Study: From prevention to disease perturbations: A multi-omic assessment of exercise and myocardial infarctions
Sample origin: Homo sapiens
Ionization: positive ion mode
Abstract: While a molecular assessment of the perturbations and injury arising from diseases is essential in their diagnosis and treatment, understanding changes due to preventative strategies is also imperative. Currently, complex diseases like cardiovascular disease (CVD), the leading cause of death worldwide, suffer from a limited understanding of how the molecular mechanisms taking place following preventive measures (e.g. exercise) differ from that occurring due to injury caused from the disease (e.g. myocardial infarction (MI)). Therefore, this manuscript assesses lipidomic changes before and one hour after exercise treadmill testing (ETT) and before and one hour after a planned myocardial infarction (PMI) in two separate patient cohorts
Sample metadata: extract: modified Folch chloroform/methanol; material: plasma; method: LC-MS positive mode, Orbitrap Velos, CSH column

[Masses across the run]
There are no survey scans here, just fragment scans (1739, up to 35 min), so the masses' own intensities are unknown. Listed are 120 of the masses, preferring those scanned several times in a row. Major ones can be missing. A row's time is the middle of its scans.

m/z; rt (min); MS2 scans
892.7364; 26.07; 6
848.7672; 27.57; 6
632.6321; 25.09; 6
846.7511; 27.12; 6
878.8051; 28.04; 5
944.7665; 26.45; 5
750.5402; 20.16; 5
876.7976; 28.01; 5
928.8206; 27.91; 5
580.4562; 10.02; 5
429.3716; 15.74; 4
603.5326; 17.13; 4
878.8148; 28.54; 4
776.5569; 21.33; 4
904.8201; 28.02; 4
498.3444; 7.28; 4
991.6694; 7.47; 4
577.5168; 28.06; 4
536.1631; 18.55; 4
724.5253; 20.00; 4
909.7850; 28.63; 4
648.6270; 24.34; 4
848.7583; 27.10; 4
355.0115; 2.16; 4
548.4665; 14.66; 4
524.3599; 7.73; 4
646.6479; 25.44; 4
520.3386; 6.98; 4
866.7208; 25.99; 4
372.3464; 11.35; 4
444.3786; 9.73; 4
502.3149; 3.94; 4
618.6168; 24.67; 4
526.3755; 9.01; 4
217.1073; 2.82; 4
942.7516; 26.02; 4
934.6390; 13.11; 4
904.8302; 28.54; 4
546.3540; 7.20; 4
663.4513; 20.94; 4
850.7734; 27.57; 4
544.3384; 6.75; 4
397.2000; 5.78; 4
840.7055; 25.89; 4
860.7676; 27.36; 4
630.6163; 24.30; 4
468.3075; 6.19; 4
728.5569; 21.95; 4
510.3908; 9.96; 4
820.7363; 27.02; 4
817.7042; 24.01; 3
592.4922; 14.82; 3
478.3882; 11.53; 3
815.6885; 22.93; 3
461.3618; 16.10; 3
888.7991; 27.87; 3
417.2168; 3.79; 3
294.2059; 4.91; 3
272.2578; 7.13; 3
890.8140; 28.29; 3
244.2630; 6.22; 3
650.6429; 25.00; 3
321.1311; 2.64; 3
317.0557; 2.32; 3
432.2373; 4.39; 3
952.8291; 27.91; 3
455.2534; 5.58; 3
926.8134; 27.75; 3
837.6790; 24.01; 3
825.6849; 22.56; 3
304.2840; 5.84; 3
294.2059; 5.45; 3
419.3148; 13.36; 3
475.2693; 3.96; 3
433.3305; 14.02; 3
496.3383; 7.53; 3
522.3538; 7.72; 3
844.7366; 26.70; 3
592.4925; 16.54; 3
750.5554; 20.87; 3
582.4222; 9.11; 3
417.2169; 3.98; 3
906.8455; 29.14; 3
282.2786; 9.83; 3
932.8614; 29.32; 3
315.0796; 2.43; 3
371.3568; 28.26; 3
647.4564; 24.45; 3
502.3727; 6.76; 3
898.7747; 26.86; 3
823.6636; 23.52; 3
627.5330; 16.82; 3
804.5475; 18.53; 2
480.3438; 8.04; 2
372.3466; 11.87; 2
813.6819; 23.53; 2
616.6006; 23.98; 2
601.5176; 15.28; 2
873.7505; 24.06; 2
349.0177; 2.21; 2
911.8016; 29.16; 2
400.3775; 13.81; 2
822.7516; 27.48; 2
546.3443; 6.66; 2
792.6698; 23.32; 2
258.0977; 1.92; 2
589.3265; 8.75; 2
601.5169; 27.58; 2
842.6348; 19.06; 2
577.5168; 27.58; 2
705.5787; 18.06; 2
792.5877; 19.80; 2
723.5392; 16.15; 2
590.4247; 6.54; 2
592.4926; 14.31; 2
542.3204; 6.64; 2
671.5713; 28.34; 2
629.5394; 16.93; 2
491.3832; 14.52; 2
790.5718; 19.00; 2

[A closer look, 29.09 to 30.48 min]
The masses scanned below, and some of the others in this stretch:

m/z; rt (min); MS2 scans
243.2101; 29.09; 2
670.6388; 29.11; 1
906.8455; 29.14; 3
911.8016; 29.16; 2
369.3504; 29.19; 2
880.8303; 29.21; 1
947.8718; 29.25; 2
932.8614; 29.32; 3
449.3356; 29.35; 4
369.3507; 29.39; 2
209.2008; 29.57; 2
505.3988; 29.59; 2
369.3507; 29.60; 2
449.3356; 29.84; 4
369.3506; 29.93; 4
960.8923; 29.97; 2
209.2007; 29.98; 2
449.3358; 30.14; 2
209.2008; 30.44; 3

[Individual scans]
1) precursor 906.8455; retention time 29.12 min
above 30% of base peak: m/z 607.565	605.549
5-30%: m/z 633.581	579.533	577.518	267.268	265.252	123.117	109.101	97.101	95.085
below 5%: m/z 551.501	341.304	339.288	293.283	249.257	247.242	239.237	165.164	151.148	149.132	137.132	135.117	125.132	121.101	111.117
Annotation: Lipid: TG 54:1 (C57H108O6, [M+NH4]+). Only the total of carbons and double bonds is known.

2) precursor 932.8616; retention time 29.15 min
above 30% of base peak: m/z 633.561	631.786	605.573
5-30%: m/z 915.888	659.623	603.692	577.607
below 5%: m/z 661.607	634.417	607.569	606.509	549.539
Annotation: Best ion formula, uncertain: C59H114NO6+.

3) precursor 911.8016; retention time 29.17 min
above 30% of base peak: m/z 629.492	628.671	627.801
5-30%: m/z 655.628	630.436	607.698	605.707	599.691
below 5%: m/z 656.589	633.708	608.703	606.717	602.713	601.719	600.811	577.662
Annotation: Elutes with scan 1, and the two masses fit one molecule, C57H108O6, as [M+NH4]+ there and [M+Na]+ here. So this ion is probably C57H108NaO6+.

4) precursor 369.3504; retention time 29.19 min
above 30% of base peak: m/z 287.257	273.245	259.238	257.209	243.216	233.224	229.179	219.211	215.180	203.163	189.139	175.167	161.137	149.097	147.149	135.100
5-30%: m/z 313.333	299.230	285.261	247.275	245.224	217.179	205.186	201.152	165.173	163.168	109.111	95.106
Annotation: Best ion formula, uncertain: C27H45+. This scan alone may not settle the call. Much of the strong signal is not assigned to this ion.

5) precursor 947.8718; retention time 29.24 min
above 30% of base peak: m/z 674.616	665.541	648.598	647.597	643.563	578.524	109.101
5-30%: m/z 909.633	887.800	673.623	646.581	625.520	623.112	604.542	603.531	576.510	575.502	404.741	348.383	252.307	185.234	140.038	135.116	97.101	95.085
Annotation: Best ion formula, uncertain: C59H115N2O6+. Another ion of the same compound would help confirm this.

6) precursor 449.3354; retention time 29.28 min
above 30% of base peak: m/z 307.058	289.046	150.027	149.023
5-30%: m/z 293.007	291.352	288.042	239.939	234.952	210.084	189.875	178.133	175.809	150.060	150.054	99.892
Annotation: Best ion formula, uncertain: C26H45N2O4+. This scan alone may not settle the call.

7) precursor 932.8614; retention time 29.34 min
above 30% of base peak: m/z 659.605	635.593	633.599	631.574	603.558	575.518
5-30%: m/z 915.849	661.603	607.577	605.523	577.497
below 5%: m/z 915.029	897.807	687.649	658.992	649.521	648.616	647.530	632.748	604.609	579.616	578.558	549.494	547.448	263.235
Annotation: Ion formula C59H114NO6+; adduct and structure open. This scan alone may not settle the call.

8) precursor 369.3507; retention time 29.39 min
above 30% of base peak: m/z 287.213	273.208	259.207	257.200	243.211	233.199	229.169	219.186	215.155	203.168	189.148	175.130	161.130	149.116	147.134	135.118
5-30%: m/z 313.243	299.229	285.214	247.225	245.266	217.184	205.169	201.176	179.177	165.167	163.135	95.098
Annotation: Fragment formulas: 243.211 C18H27+, 135.118 C10H15+. Best ion formula, uncertain: C27H45+. Much of the strong signal is not assigned to this ion.

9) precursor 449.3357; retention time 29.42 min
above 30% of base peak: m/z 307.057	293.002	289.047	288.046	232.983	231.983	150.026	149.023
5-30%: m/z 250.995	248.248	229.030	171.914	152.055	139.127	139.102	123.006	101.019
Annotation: Best ion formula, uncertain: C26H45N2O4+. This scan alone may not settle the call.

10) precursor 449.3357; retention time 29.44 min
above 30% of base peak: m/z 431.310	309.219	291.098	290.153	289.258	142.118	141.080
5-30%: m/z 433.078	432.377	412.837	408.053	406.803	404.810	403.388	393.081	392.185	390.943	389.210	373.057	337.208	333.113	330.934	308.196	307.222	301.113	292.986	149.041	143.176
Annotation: Best ion formula, uncertain: C26H45N2O4+. This scan alone may not settle the call. Much of the strong signal is not assigned to this ion.

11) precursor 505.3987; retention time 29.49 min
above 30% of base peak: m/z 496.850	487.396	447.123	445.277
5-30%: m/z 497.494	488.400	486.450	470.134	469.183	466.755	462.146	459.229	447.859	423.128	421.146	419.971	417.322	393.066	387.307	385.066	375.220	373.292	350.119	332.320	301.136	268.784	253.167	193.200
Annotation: Best ion formula, uncertain: C30H53N2O4+.

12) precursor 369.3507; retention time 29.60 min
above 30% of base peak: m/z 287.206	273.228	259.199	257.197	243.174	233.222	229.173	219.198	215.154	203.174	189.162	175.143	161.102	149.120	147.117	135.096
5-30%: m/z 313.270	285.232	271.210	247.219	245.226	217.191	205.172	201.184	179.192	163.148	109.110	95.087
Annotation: Best ion formula, uncertain: C27H45+. This scan alone may not settle the call. Much of the strong signal is not assigned to this ion.

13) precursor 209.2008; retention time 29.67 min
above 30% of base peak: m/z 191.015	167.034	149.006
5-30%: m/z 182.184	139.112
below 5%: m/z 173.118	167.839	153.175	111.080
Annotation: Ion formula C13H25N2+; adduct and structure open. This scan alone may not settle the call. Much of the strong signal is not assigned to this ion.

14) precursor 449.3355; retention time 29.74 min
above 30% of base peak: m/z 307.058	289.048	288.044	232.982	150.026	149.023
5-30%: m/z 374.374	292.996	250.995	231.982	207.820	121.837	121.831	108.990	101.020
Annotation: Best ion formula, uncertain: C26H45N2O4+. This scan alone may not settle the call.

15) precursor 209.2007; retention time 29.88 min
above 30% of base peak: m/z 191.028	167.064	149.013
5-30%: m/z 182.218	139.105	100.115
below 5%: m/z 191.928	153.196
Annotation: Ion formula C13H25N2+; adduct and structure open. This scan alone may not settle the call. Much of the strong signal is not assigned to this ion.

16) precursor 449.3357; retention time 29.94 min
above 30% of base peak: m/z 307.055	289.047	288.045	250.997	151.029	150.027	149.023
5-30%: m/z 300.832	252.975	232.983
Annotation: Best ion formula, uncertain: C26H45N2O4+. This scan alone may not settle the call.

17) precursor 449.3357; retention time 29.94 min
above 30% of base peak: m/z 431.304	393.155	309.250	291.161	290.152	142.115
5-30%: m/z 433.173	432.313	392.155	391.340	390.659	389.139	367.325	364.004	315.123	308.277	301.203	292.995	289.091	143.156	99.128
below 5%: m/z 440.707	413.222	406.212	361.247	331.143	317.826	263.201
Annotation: Best ion formula, uncertain: C26H45N2O4+. This scan alone may not settle the call.

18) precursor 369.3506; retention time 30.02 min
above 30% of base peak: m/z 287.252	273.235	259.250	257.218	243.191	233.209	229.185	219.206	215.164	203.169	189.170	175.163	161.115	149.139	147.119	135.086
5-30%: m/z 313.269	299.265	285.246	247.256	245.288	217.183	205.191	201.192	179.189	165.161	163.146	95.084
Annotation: Best ion formula, uncertain: C27H45+. This scan alone may not settle the call. Much of the strong signal is not assigned to this ion.

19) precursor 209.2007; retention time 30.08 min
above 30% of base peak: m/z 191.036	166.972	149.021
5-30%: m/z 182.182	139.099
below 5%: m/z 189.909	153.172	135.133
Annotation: Ion formula C13H25N2+; adduct and structure open. This scan alone may not settle the call. Much of the strong signal is not assigned to this ion.

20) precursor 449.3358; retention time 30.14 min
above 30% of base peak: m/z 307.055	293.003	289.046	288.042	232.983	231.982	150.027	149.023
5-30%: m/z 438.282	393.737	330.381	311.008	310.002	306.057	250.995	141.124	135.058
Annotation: Best ion formula, uncertain: C26H45N2O4+. This scan alone may not settle the call.

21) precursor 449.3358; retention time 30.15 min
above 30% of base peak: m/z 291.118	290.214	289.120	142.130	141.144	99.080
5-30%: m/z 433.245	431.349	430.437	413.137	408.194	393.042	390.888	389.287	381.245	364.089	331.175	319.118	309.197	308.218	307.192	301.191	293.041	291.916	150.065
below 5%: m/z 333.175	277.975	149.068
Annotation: Best ion formula, uncertain: C26H45N2O4+. This scan alone may not settle the call. Much of the strong signal is not assigned to this ion.

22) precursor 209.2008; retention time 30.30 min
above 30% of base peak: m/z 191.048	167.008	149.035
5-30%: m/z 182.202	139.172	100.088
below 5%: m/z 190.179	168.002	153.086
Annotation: Likely siloxane background ion. This scan alone may not settle the call.

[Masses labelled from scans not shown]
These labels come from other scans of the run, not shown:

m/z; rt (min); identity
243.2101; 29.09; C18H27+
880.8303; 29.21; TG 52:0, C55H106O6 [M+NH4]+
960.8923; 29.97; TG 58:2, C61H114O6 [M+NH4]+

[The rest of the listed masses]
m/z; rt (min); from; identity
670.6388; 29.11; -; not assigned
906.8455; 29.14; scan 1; TG 54:1, C57H108O6 [M+NH4]+
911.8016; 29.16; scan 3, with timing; probably [M+Na]+ of the molecule that gives 906.8455 (TG 54:1)
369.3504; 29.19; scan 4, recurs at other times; tentatively C27H45+ (the spectrum may be mixed) (perhaps background, or a peak's tail)
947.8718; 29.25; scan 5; tentatively C59H115N2O6+
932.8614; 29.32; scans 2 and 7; tentatively C59H114NO6+
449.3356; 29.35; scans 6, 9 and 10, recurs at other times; tentatively C26H45N2O4+ (perhaps background, or a peak's tail)
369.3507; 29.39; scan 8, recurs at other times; tentatively C27H45+ (the spectrum may be mixed) (perhaps background, or a peak's tail)
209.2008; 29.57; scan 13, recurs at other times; probably C13H25N2+ (the spectrum may be mixed) (perhaps background, or a peak's tail)
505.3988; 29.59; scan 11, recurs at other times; tentatively C30H53N2O4+ (perhaps background, or a peak's tail)
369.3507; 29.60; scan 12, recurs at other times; tentatively C27H45+ (the spectrum may be mixed) (perhaps background, or a peak's tail)
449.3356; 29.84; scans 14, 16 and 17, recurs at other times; tentatively C26H45N2O4+ (perhaps background, or a peak's tail)
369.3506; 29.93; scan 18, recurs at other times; tentatively C27H45+ (the spectrum may be mixed) (perhaps background, or a peak's tail)
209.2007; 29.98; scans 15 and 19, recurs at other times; probably C13H25N2+ (the spectrum may be mixed) (perhaps background, or a peak's tail)
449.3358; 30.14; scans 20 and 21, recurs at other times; tentatively C26H45N2O4+ (perhaps background, or a peak's tail)
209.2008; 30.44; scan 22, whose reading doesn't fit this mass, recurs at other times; not assigned (perhaps background, or a peak's tail)

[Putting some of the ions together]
- At 29.14 min, 2 masses probably come from one molecule, TG 54:1 (C57H108O6): 906.8455 [M+NH4]+ and 911.8016 [M+Na]+.